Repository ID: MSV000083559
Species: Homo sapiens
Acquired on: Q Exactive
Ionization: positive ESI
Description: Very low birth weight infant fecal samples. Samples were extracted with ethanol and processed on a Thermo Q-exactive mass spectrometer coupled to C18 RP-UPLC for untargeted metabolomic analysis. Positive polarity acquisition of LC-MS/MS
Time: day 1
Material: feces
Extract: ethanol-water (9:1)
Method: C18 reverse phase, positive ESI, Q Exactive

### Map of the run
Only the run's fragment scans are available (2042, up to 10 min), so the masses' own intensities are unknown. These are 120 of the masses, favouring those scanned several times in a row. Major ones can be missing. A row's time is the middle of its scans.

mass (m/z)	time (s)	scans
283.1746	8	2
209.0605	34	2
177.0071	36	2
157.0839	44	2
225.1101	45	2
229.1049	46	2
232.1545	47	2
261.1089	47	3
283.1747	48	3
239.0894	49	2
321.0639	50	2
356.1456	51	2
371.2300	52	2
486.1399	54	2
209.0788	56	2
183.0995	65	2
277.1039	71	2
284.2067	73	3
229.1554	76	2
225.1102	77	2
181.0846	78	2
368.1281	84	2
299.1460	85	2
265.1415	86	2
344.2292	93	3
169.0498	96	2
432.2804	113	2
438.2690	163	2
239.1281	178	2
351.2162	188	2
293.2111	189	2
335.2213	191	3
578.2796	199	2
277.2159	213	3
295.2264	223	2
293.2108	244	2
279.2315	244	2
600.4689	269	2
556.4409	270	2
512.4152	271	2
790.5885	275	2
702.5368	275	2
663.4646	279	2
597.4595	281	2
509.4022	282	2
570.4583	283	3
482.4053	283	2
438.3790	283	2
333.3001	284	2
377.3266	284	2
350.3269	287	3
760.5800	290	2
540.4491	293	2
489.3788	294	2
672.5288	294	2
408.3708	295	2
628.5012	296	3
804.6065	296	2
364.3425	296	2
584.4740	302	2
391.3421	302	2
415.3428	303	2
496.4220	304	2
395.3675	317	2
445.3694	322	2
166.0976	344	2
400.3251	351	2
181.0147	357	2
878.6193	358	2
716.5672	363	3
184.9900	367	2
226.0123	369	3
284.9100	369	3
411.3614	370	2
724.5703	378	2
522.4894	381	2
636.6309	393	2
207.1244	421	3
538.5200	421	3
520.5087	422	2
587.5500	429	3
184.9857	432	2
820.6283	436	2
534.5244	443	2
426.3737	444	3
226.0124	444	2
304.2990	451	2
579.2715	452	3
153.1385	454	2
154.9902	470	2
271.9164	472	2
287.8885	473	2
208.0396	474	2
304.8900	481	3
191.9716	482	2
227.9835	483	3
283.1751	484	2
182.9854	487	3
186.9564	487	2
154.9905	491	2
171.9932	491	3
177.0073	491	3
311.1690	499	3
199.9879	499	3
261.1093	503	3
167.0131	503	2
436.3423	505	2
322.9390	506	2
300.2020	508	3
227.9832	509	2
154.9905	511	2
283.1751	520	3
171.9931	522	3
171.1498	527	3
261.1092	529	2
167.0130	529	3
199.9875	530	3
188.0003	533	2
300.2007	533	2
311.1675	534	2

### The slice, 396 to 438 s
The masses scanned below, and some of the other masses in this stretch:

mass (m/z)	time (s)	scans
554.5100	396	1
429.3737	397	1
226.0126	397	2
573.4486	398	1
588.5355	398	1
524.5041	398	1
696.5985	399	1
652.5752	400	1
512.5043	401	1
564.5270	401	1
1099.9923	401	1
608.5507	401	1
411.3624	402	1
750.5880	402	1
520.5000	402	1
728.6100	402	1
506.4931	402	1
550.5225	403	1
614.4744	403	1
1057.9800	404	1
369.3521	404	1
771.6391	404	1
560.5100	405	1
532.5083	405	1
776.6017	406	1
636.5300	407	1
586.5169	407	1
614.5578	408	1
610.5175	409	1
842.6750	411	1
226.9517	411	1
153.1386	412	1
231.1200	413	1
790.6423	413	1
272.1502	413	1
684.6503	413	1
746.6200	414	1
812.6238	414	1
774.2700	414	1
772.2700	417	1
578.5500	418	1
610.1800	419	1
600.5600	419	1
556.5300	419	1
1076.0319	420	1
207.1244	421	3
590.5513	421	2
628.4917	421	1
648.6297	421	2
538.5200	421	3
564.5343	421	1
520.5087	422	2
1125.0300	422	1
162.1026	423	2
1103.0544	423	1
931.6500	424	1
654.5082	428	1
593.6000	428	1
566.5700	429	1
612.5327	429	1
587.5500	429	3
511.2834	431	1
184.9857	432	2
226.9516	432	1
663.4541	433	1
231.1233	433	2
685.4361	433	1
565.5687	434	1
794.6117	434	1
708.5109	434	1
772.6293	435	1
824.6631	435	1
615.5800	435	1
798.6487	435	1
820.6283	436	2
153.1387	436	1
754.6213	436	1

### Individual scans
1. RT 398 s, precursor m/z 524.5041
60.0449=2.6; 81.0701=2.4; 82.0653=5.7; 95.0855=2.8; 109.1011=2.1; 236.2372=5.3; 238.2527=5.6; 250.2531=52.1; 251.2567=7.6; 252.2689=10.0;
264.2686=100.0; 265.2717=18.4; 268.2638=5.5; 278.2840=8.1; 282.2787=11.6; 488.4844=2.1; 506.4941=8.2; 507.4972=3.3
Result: Cer 33:1;O2, C33H65NO3, [M+H]+; ceramide by its class-specific fragments. Only the total of carbons and double bonds is known.
Peak assignments:
  82.0653 C5H8N+
  236.2372 C16H30N+
  238.2527 C16H32N+
  250.2531 C17H32N+
  252.2689 C17H34N+
  264.2686 C18H34N+
  268.2638 C17H34NO+
  278.2840 C19H36N+
  282.2787 C18H36NO+
  506.4941 C33H64NO2+ (loss of H2O)

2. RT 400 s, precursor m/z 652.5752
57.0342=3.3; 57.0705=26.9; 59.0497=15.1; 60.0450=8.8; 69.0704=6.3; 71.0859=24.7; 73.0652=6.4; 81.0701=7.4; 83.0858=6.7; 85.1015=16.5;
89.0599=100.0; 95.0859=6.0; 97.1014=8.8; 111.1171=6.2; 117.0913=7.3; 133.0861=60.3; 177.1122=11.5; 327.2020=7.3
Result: C36H78NO8+; most likely C36H74O8 as [M+NH4]+. No structure assigned. Estimated probability 0.96.
Peak assignments:
  57.0705 C4H9+
  59.0497 C3H7O+
  69.0704 C5H9+
  71.0859 C5H11+
  73.0652 C4H9O+
  81.0701 C6H9+
  83.0858 C6H11+
  85.1015 C6H13+
  95.0859 C7H11+
  97.1014 C7H13+
  111.1171 C8H15+
  117.0913 C6H13O2+
  327.2020 C14H31O8+
Structure candidates for C36H74O8 [M+NH4]+, most likely first:
  CCCCCCCCCCCCCCCCCCCCCCOCCOCCOCCOCCOCCOCCOCCO (in silico) (17%)
  other (83%)

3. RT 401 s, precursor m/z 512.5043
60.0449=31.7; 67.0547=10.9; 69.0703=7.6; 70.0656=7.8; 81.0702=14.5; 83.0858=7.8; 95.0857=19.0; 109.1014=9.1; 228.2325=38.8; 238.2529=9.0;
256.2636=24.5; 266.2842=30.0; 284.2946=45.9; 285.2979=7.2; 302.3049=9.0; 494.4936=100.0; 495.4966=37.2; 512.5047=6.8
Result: C32H66NO3+; most likely C32H65NO3 as [M+H]+. No structure assigned. Estimated probability 1.00. Likely class: Sphingolipids.
Peak assignments:
  60.0449 C2H6NO+
  67.0547 C5H7+
  69.0703 C5H9+
  70.0656 C4H8N+
  81.0702 C6H9+
  83.0858 C6H11+
  95.0857 C7H11+
  109.1014 C8H13+
  228.2325 C14H30NO+
  238.2529 C16H32N+
  256.2636 C16H34NO+
  266.2842 C18H36N+
  284.2946 C18H38NO+
  302.3049 C18H40NO2+
  494.4936 C32H64NO2+ (loss of H2O)
  512.5047 precursor

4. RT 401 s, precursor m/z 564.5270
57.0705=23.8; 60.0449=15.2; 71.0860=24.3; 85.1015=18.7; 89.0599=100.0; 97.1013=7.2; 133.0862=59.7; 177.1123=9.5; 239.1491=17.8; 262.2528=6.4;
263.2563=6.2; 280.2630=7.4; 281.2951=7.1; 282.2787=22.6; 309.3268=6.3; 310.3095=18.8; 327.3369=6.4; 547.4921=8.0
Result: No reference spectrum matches. No formula scored well. Fragments with one fitting formula: 97.1013 C7H13+, 89.0599 C4H9O2+, 85.1015 C6H13+, 71.0860 C5H11+, 60.0449 C2H6NO+, 57.0705 C4H9+. Possible markers: 89.0599 (polyethylene glycol unit).

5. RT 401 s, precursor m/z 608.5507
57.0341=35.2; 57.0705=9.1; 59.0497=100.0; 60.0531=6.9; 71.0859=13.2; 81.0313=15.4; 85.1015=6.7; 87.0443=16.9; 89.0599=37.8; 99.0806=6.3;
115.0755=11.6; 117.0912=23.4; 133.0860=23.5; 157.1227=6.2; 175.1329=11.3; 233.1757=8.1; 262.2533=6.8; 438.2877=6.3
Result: C34H74NO7+; most likely C34H70O7 as [M+NH4]+. No structure assigned. Estimated probability 0.89.
Peak assignments:
  57.0341 C3H5O+
  57.0705 C4H9+
  59.0497 C3H7O+
  71.0859 C5H11+
  85.1015 C6H13+
  87.0443 C4H7O2+
  99.0806 C6H11O+
  115.0755 C6H11O2+
  117.0912 C6H13O2+
  157.1227 C9H17O2+
  175.1329 C9H19O3+
  233.1757 C12H25O4+
  262.2533 C18H32N+
Structure candidates for C34H70O7 [M+NH4]+, most likely first:
  CCCCCCCCCCCCCCCCCCCCCCOCCOCCOCCOCCOCCOCCO (in silico) (15%)
  CCCCCCCCCCCCCCCCCCCCCOCC(C)OCCOCCOCCOCCOCCO (in silico) (3%)
  CCCCCCCCCCCCCCCCCCCCOCC(C)OCC(C)OCCOCCOCCOCCO (in silico) (3%)
  other (79%)

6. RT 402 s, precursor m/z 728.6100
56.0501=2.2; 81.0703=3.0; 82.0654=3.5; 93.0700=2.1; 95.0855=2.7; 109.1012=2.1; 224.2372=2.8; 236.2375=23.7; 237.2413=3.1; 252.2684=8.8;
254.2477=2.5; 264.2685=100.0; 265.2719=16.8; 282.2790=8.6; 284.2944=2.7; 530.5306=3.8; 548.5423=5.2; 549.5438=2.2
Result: Tentatively the lipid HexCer 36:1;O2 (C42H81NO8, [M+H]+). Estimated probability 0.59.
Peak assignments:
  236.2375 C16H30N+
  252.2684 C17H34N+
  264.2685 C18H34N+
  282.2790 C18H36NO+
  548.5423 C36H70NO2+

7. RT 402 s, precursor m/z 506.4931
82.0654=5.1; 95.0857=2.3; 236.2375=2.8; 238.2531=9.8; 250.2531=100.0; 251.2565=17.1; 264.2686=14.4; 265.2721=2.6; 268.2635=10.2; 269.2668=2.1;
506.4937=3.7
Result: Appears at about the same time as scan 1, and together they fit one molecule, C33H65NO3, as [M+H]+ there and [M+H-H2O]+ here. That would make the ion C33H64NO2+.
Peak assignments:
  82.0654 C5H8N+
  238.2531 C16H32N+
  250.2531 C17H32N+
  264.2686 C18H34N+
  268.2635 C17H34NO+
  506.4937 precursor

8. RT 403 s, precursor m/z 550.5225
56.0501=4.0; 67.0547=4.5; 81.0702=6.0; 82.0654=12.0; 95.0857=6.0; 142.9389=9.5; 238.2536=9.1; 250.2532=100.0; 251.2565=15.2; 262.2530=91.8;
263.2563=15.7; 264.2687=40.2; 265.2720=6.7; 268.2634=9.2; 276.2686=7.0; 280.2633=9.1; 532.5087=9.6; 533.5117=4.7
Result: ceramide; Cer 35:2;O2; C35H67NO3; [M+H]+.
Peak assignments:
  56.0501 C3H6N+
  67.0547 C5H7+
  81.0702 C6H9+
  82.0654 C5H8N+
  95.0857 C7H11+
  238.2536 C16H32N+
  250.2532 C17H32N+
  262.2530 C18H32N+
  264.2687 C18H34N+
  268.2634 C17H34NO+
  276.2686 C19H34N+
  280.2633 C18H34NO+
  532.5087 C35H66NO2+ (loss of H2O)

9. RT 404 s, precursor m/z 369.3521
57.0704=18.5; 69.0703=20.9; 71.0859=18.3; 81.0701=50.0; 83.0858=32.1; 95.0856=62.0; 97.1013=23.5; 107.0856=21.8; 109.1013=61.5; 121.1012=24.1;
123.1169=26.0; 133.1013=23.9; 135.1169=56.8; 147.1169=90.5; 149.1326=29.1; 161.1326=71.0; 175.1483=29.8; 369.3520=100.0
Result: The ion is C27H45+. Estimated probability 1.00.
Peak assignments:
  57.0704 C4H9+
  69.0703 C5H9+
  71.0859 C5H11+
  81.0701 C6H9+
  83.0858 C6H11+
  95.0856 C7H11+
  97.1013 C7H13+
  107.0856 C8H11+
  109.1013 C8H13+
  121.1012 C9H13+
  123.1169 C9H15+
  133.1013 C10H13+
  135.1169 C10H15+
  147.1169 C11H15+
  149.1326 C11H17+
  161.1326 C12H17+
  175.1483 C13H19+
  369.3520 precursor

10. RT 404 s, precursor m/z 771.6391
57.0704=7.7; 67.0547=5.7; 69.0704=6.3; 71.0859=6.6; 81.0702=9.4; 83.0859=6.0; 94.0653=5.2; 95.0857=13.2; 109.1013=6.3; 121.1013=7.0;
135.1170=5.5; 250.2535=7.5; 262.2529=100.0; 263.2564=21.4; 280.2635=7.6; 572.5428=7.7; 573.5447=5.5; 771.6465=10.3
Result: C44H87N2O8+; most likely C44H83NO8 as [M+NH4]+. No structure assigned. Estimated probability 0.77.
Peak assignments:
  57.0704 C4H9+
  67.0547 C5H7+
  69.0704 C5H9+
  71.0859 C5H11+
  81.0702 C6H9+
  83.0859 C6H11+
  94.0653 C6H8N+
  95.0857 C7H11+
  109.1013 C8H13+
  121.1013 C9H13+
  135.1170 C10H15+
  250.2535 C17H32N+
  262.2529 C18H32N+
  280.2635 C18H34NO+
  573.5447 C35H73O5+
  771.6465 precursor

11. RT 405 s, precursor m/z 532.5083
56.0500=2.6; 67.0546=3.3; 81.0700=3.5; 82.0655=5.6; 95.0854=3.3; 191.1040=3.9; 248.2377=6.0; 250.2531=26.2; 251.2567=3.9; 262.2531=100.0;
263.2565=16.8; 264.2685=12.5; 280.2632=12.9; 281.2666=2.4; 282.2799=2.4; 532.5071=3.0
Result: Appears at about the same time as scan 8, and together they fit one molecule, C35H67NO3, as [M+H]+ there and [M+H-H2O]+ here. Tentatively the lipid Cer 35:2;O2 (C35H67NO3, [M+H-H2O]+). Estimated probability 0.59.
Peak assignments:
  82.0655 C5H8N+
  248.2377 C17H30N+
  250.2531 C17H32N+
  262.2531 C18H32N+
  264.2685 C18H34N+
  280.2632 C18H34NO+
  532.5071 precursor

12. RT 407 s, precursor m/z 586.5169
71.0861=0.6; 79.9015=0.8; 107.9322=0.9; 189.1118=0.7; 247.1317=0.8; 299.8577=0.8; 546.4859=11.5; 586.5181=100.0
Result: Tentatively the lipid Cer 36:2;O2 (C36H69NO3, [M+Na]+). This ion alone may not settle the call. Estimated probability 0.60.
Peak assignments:
  71.0861 C5H11+
  586.5181 precursor

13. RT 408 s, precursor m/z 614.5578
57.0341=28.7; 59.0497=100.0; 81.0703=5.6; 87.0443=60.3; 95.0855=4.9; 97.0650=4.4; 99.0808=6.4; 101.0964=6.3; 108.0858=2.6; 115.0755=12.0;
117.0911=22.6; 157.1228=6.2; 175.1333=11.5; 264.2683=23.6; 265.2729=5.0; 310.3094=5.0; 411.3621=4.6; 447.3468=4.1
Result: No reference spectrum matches. No formula scored well. Fragments with one fitting formula: 87.0443 C4H7O2+, 81.0703 C6H9+, 59.0497 C3H7O+, 57.0341 C3H5O+.

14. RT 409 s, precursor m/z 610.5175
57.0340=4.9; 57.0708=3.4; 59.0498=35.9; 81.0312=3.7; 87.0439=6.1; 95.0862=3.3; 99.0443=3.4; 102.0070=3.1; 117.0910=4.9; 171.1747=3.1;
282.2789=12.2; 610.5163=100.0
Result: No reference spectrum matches. No formula scored well. Fragments with one fitting formula: 95.0862 C7H11+, 87.0439 C4H7O2+, 59.0498 C3H7O+, 57.0708 C4H9+, 57.0340 C3H5O+.

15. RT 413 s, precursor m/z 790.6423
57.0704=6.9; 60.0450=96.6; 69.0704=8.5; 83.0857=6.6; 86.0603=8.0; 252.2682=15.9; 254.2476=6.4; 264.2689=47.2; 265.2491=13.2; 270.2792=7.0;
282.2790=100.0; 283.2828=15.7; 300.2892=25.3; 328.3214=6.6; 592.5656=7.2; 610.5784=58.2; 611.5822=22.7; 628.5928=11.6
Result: C44H88NO10+; most likely C44H87NO10 as [M+H]+. No structure assigned. Estimated probability 0.98.
Peak assignments:
  57.0704 C4H9+
  60.0450 C2H6NO+
  69.0704 C5H9+
  83.0857 C6H11+
  86.0603 C4H8NO+
  252.2682 C17H34N+
  254.2476 C16H32NO+
  264.2689 C18H34N+
  270.2792 C17H36NO+
  282.2790 C18H36NO+
  300.2892 C18H38NO2+
  328.3214 C20H42NO2+
  592.5656 C38H74NO3+
  610.5784 C38H76NO4+
  628.5928 C38H78NO5+

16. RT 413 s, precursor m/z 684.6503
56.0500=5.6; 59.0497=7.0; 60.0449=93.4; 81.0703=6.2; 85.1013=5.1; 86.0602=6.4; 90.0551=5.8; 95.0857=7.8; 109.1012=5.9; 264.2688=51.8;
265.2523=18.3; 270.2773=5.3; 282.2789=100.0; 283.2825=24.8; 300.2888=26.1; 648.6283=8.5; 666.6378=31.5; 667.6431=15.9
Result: The ion is C42H86NO5+. Estimated probability 1.00.
Peak assignments:
  56.0500 C3H6N+
  59.0497 C3H7O+
  60.0449 C2H6NO+
  81.0703 C6H9+
  85.1013 C6H13+
  86.0602 C4H8NO+
  90.0551 C3H8NO2+
  95.0857 C7H11+
  109.1012 C8H13+
  264.2688 C18H34N+
  265.2523 C18H33O+
  282.2789 C18H36NO+
  300.2888 C18H38NO2+
  648.6283 C42H82NO3+ (loss of 2 H2O)
  666.6378 C42H84NO4+ (loss of H2O)

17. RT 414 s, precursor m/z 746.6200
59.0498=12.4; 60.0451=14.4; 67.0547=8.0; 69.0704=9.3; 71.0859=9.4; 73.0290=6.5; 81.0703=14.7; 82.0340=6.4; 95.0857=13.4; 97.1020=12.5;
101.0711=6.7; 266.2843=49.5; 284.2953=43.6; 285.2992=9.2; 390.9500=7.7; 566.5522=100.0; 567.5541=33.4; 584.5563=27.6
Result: C42H84NO9+; most likely C42H83NO9 as [M+H]+. No structure assigned. Estimated probability 0.94.
Peak assignments:
  59.0498 C3H7O+
  60.0451 C2H6NO+
  67.0547 C5H7+
  69.0704 C5H9+
  71.0859 C5H11+
  73.0290 C3H5O2+
  81.0703 C6H9+
  95.0857 C7H11+
  97.1020 C7H13+
  266.2843 C18H36N+
  284.2953 C18H38NO+
  566.5522 C36H72NO3+
  584.5563 C40H72O2+•

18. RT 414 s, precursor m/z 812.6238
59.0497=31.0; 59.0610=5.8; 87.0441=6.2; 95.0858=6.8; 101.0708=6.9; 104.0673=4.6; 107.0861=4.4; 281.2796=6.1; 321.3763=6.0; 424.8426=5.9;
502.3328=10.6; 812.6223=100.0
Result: Appears at about the same time as scan 15, and the two masses fit one molecule, C44H87NO10, as [M+H]+ there and [M+Na]+ here. Likely the lipid HexCer 38:0;O4 (C44H87NO10, [M+Na]+). This ion alone may not settle the call. Estimated probability 0.88.
Peak assignments:
  59.0497 C3H7O+
  87.0441 C4H7O2+
  95.0858 C7H11+
  107.0861 C8H11+
  502.3328 C24H49NNaO8+
  812.6223 precursor

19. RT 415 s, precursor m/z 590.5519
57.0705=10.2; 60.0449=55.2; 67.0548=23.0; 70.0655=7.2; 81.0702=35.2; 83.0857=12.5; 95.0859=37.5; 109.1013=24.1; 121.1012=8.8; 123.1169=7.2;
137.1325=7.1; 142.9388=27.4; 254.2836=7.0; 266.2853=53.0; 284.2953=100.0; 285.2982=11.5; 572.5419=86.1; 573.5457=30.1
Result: Tentatively the lipid Cer 38:3;O2 (C38H71NO3, [M+H]+). Estimated probability 0.56.
Peak assignments:
  57.0705 C4H9+
  60.0449 C2H6NO+
  67.0548 C5H7+
  70.0655 C4H8N+
  81.0702 C6H9+
  83.0857 C6H11+
  95.0859 C7H11+
  109.1013 C8H13+
  121.1012 C9H13+
  123.1169 C9H15+
  137.1325 C10H17+
  254.2836 C17H36N+
  266.2853 C18H36N+
  284.2953 C18H38NO+
  572.5419 C38H70NO2+ (loss of H2O)

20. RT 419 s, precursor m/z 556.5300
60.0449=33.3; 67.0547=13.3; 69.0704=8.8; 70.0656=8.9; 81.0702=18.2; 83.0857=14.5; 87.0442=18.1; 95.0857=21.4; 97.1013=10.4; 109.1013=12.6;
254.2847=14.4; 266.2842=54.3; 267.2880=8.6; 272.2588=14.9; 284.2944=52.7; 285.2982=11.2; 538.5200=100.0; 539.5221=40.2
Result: C34H70NO4+; most likely C34H69NO4 as [M+H]+. No structure assigned. Estimated probability 0.99.
Peak assignments:
  60.0449 C2H6NO+
  67.0547 C5H7+
  69.0704 C5H9+
  70.0656 C4H8N+
  81.0702 C6H9+
  83.0857 C6H11+
  87.0442 C4H7O2+
  95.0857 C7H11+
  97.1013 C7H13+
  109.1013 C8H13+
  254.2847 C17H36N+
  266.2842 C18H36N+
  272.2588 C16H34NO2+
  284.2944 C18H38NO+
  538.5200 C34H68NO3+ (loss of H2O)

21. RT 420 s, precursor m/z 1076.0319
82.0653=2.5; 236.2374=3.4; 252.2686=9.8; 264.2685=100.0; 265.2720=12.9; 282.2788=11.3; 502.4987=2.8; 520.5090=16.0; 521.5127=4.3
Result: The ion is C68H135N2O6+. Estimated probability 1.00. Likely class: Sphingolipids.
Peak assignments:
  252.2686 C17H34N+
  264.2685 C18H34N+
  282.2788 C18H36NO+

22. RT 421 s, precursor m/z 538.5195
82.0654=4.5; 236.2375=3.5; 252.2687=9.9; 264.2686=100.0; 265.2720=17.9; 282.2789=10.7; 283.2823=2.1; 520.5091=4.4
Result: The fragments point to ceramide: Cer 18:1;O2/16:0, C34H67NO3, [M+H]+.
Peak assignments:
  82.0654 C5H8N+
  252.2687 C17H34N+
  264.2686 C18H34N+
  282.2789 C18H36NO+
  520.5091 C34H66NO2+ (loss of H2O)

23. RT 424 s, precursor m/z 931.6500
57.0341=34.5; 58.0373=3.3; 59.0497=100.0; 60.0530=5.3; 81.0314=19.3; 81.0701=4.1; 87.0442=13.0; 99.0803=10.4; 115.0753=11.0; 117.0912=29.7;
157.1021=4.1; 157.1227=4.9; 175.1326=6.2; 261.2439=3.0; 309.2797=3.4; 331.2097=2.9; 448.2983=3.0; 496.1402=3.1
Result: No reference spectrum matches. No formula scored well. Fragments with one fitting formula: 87.0442 C4H7O2+, 59.0497 C3H7O+, 57.0341 C3H5O+.

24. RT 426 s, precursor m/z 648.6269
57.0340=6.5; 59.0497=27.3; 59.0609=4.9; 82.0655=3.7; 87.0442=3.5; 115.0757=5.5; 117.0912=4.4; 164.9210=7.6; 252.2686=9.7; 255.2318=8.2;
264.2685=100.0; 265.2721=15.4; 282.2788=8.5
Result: Lipid: Cer 18:1;O2/24:1 (C42H81NO3, [M+H]+). Double-bond positions are not determined.
Peak assignments:
  57.0340 C3H5O+
  59.0497 C3H7O+
  115.0757 C6H11O2+
  117.0912 C6H13O2+
  252.2686 C17H34N+
  255.2318 C16H31O2+
  264.2685 C18H34N+
  282.2788 C18H36NO+

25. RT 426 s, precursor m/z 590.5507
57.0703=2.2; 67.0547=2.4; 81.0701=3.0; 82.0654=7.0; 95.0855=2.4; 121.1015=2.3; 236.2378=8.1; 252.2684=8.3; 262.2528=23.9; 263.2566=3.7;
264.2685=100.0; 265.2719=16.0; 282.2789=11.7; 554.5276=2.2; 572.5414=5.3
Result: Level 3: Cer 18:1;O2/20:2 | C38H71NO3 | [M+H]+.
Peak assignments:
  82.0654 C5H8N+
  236.2378 C16H30N+
  252.2684 C17H34N+
  262.2528 C18H32N+
  264.2685 C18H34N+
  282.2789 C18H36NO+
  572.5414 C38H70NO2+ (loss of H2O)

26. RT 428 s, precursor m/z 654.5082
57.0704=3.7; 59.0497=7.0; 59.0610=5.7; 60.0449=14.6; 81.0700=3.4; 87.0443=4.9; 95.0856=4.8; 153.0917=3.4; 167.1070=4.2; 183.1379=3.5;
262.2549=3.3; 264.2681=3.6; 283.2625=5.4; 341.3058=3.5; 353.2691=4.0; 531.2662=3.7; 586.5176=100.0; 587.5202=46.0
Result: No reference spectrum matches. No formula scored well. Fragments with one fitting formula: 60.0449 C2H6NO+, 59.0610 C2H7N2+, 59.0497 C3H7O+.

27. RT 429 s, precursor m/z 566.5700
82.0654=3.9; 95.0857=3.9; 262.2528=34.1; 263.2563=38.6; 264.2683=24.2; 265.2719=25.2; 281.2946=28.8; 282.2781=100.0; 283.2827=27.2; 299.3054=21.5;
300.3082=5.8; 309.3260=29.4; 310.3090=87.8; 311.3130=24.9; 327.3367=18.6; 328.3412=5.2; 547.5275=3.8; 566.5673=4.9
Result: [M+H]+ of C36H72N2O2; a weak lead is N-[2-(hexadecanoylamino)ethyl]octadecanamide, CCCCCCCCCCCCCCCCCC(=O)NCCNC(=O)CCCCCCCCCCCCCCC or something close to it. What was isolated is the M+1 isotope of that ion. Estimated probability 0.69.

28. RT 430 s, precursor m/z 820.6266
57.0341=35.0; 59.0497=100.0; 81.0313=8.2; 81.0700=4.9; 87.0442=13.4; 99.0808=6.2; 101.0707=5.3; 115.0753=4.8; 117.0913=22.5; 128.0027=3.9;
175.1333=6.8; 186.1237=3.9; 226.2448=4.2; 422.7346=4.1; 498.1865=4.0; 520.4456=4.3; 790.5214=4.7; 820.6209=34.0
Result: Tentatively the lipid HexCer 40:2;O3 (C46H87NO9, [M+Na]+). This ion alone may not settle the call. Estimated probability 0.59.
Peak assignments:
  57.0341 C3H5O+
  59.0497 C3H7O+
  81.0313 C3H6NaO+
  81.0700 C6H9+
  87.0442 C4H7O2+
  99.0808 C6H11O+
  115.0753 C6H11O2+
  117.0913 C6H13O2+
  175.1333 C9H19O3+
  820.6209 precursor

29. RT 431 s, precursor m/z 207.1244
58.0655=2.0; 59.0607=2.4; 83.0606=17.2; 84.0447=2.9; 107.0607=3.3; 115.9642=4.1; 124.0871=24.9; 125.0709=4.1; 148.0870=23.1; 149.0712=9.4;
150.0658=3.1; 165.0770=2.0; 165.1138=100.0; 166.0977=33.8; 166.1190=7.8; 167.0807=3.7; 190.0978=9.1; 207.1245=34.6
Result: The ion is C10H15N4O+. Estimated probability 1.00.
Peak assignments:
  83.0606 C4H7N2+
  124.0871 C6H10N3+ (loss of C4H5NO)
  125.0709 C6H9N2O+ (loss of C4H6N2)
  148.0870 C8H10N3+ (loss of C2H5NO)
  149.0712 C8H9N2O+ (loss of C2H6N2)
  165.1138 C8H13N4+ (loss of C2H2O)
  166.0977 C8H12N3O+ (loss of C2H3N)
  190.0978 C10H12N3O+ (loss of NH3)
  207.1245 precursor

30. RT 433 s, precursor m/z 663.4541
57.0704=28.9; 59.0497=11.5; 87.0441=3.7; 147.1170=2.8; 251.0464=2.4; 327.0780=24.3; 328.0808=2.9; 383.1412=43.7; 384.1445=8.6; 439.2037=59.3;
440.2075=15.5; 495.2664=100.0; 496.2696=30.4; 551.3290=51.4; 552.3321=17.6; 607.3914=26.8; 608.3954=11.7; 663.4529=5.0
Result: [M+H]+ of Tris(2,4-di-tert-butylphenyl)phosphate (C42H63O4P); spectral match. CC(C)(C)c1cc(C(C)(C)C)ccc1OP(=O)(Oc1ccc(C(C)(C)C)cc1C(C)(C)C)Oc1ccc(C(C)(C)C)cc1C(C)(C)C.
Peak assignments:
  327.0780 C18H16O4P+
  383.1412 C22H24O4P+
  439.2037 C26H32O4P+
  495.2664 C30H40O4P+
  551.3290 C34H48O4P+
  607.3914 C38H56O4P+ (loss of C4H8)
  663.4529 precursor

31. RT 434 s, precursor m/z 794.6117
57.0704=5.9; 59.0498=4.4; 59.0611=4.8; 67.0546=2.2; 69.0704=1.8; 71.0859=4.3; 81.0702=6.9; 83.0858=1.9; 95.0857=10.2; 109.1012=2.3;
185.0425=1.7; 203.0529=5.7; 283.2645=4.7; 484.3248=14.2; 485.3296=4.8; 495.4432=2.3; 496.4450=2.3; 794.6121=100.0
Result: Likely the lipid HexCer 38:1;O3 (C44H85NO9, [M+Na]+). This ion alone may not settle the call. Estimated probability 0.89.
Peak assignments:
  57.0704 C4H9+
  59.0498 C3H7O+
  67.0546 C5H7+
  69.0704 C5H9+
  71.0859 C5H11+
  81.0702 C6H9+
  83.0858 C6H11+
  95.0857 C7H11+
  109.1012 C8H13+
  185.0425 C6H10NaO5+
  203.0529 C6H12NaO6+
  283.2645 C18H35O2+
  495.4432 C31H59O4+
  794.6121 precursor

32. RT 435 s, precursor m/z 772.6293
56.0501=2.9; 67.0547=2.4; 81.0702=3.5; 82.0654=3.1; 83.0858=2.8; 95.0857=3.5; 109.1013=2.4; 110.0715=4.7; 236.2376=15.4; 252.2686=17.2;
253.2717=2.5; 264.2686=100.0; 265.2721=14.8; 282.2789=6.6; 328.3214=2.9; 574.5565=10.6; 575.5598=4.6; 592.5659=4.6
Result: Appears at about the same time as scan 31, and together they fit one molecule, C44H85NO9, as [M+Na]+ there and [M+H]+ here. So this ion is probably C44H86NO9+.
Peak assignments:
  236.2376 C16H30N+
  252.2686 C17H34N+
  264.2686 C18H34N+
  282.2789 C18H36NO+
  574.5565 C38H72NO2+
  592.5659 C38H74NO3+

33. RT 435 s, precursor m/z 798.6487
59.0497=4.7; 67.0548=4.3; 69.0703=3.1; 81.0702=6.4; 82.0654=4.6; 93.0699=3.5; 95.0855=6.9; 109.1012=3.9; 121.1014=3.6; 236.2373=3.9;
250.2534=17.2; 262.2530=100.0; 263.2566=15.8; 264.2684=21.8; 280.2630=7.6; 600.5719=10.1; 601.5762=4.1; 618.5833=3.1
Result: Appears at about the same time as scan 28, and the two masses fit one molecule, C46H87NO9, as [M+Na]+ there and [M+H]+ here. Tentatively the lipid HexCer 40:2;O3 (C46H87NO9, [M+H]+). This scan alone may not settle the call. Estimated probability 0.53.
Peak assignments:
  59.0497 C3H7O+
  67.0548 C5H7+
  81.0702 C6H9+
  82.0654 C5H8N+
  95.0855 C7H11+
  250.2534 C17H32N+
  262.2530 C18H32N+
  264.2684 C18H34N+
  280.2630 C18H34NO+
  600.5719 C40H74NO2+

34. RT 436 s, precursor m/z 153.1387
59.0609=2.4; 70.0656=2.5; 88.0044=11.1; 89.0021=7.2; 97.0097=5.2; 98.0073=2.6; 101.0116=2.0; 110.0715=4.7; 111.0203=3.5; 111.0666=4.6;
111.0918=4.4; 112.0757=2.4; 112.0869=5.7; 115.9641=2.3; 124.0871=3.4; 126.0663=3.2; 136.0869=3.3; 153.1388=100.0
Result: Best ion formula, uncertain: C9H17N2+. This scan alone may not settle the call.

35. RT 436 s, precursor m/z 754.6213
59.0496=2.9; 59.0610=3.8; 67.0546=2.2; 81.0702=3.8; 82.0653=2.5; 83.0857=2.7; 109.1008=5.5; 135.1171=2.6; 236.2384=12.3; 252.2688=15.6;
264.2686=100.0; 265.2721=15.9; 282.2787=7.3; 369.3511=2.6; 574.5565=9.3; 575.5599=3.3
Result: Level 3: HexCer 18:1;O2/20:1 | C44H83NO8 | [M+H]+. Double-bond positions are not determined.
Peak assignments:
  109.1008 C8H13+
  236.2384 C16H30N+
  252.2688 C17H34N+
  264.2686 C18H34N+
  282.2787 C18H36NO+
  574.5565 C38H72NO2+

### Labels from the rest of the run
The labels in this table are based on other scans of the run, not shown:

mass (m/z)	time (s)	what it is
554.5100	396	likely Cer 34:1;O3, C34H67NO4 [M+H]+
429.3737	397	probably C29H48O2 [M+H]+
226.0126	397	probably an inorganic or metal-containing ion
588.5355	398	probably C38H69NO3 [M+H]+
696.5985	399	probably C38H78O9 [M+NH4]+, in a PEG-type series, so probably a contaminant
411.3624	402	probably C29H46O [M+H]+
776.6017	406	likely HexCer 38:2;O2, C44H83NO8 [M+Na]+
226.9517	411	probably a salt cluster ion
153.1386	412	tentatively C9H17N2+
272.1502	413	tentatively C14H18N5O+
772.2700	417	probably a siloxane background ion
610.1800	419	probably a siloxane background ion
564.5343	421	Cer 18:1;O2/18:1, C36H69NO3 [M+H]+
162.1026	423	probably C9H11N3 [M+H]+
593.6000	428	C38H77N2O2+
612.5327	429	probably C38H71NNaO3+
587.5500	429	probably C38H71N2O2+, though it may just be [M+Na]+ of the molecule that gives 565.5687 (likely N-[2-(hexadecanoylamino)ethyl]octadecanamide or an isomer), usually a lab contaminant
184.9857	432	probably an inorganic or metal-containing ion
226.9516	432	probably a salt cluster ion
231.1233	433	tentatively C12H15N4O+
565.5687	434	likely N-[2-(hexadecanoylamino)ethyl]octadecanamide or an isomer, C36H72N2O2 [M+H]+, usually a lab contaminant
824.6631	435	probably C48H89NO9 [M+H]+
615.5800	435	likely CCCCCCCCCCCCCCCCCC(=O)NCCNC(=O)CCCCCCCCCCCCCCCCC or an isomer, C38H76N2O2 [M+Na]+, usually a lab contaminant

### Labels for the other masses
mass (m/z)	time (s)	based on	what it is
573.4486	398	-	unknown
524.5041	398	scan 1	Cer 33:1;O2, C33H65NO3 [M+H]+
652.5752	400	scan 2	probably C36H74O8 [M+NH4]+, in a PEG-type series, so probably a contaminant
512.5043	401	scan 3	probably C32H65NO3 [M+H]+
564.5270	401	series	likely an ethoxylated polymer, in a series with steps of C2H4O
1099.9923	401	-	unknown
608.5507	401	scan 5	probably C34H70O7 [M+NH4]+, in a PEG-type series, so probably a contaminant
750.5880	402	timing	probably [M+Na]+ of the molecule that gives 728.6100 (tentatively HexCer 36:1;O2)
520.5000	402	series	likely an ethoxylated polymer, in a series with steps of C2H4O
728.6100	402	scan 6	tentatively HexCer 36:1;O2, C42H81NO8 [M+H]+
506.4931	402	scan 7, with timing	probably [M+H-H2O]+ of the molecule that gives 524.5041 (Cer 33:1;O2)
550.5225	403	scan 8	Cer 35:2;O2, C35H67NO3 [M+H]+
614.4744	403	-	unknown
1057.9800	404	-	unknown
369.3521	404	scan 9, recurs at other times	C27H45+ (perhaps background, or a peak's tail)
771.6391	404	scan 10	probably C44H83NO8 [M+NH4]+
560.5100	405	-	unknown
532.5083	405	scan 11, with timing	probably [M+H-H2O]+ of the molecule that gives 550.5225 (Cer 35:2;O2)
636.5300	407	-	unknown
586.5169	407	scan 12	tentatively Cer 36:2;O2, C36H69NO3 [M+Na]+
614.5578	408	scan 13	unknown
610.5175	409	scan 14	unknown
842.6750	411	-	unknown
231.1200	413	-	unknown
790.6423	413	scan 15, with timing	probably [M+H]+ of the molecule that gives 812.6238 (likely HexCer 38:0;O4)
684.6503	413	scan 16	C42H86NO5+
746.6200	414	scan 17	probably C42H83NO9 [M+H]+
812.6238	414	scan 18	likely HexCer 38:0;O4, C44H87NO10 [M+Na]+
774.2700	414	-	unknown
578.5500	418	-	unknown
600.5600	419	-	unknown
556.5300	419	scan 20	probably C34H69NO4 [M+H]+
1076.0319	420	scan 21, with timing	probably [2M+H]+ of the molecule that gives 538.5200 (Cer 18:1;O2/16:0)
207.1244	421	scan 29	C10H15N4O+
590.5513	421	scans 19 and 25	Cer 18:1;O2/20:2, C38H71NO3 [M+H]+
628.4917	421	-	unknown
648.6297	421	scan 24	Cer 18:1;O2/24:1, C42H81NO3 [M+H]+
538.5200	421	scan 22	Cer 18:1;O2/16:0, C34H67NO3 [M+H]+
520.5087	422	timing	probably [M+H-H2O]+ of the molecule that gives 538.5200 (Cer 18:1;O2/16:0)
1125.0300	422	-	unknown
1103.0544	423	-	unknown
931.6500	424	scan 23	unknown
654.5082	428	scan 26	unknown
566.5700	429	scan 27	perhaps an isotope peak of C36H73N2O2+
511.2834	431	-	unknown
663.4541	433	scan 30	putatively Tris(2,4-di-tert-butylphenyl)phosphate, C42H63O4P [M+H]+, usually a lab contaminant
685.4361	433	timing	probably [M+Na]+ of the molecule that gives 663.4541 (putatively Tris(2,4-di-tert-butylphenyl)phosphate), usually a lab contaminant
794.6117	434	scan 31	likely HexCer 38:1;O3, C44H85NO9 [M+Na]+
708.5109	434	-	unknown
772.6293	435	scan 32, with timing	probably [M+H]+ of the molecule that gives 794.6117 (likely HexCer 38:1;O3)
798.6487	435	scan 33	tentatively HexCer 40:2;O3, C46H87NO9 [M+H]+
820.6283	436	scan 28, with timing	probably [M+Na]+ of the molecule that gives 798.6487 (tentatively HexCer 40:2;O3)
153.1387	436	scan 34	tentatively C9H17N2+
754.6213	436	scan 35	HexCer 18:1;O2/20:1, C44H83NO8 [M+H]+

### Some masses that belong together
- At 398 s, 2 masses probably come from one molecule, Cer 33:1;O2 (C33H65NO3): 524.5041 [M+H]+ and 506.4931 [M+H-H2O]+.
- At 402 s, 2 masses probably come from one molecule, tentatively HexCer 36:1;O2 (C42H81NO8): 728.6100 [M+H]+ and 750.5880 [M+Na]+.
- At 403 s, 2 masses probably come from one molecule, Cer 35:2;O2 (C35H67NO3): 550.5225 [M+H]+ and 532.5083 [M+H-H2O]+.
- At 414 s, 2 masses probably come from one molecule, likely HexCer 38:0;O4 (C44H87NO10): 812.6238 [M+Na]+ and 790.6423 [M+H]+.
- At 421 s, 3 masses probably come from one molecule, Cer 18:1;O2/16:0 (C34H67NO3): 538.5200 [M+H]+, 520.5087 [M+H-H2O]+ and 1076.0319 [2M+H]+.
- At 433 s, 2 masses probably come from one molecule, putatively Tris(2,4-di-tert-butylphenyl)phosphate (C42H63O4P), usually a lab contaminant: 663.4541 [M+H]+ and 685.4361 [M+Na]+.
- At 434 s, 2 masses probably come from one molecule, likely HexCer 38:1;O3 (C44H85NO9): 794.6117 [M+Na]+ and 772.6293 [M+H]+.
- At 435 s, 2 masses probably come from one molecule, tentatively HexCer 40:2;O3 (C46H87NO9): 798.6487 [M+H]+ and 820.6283 [M+Na]+.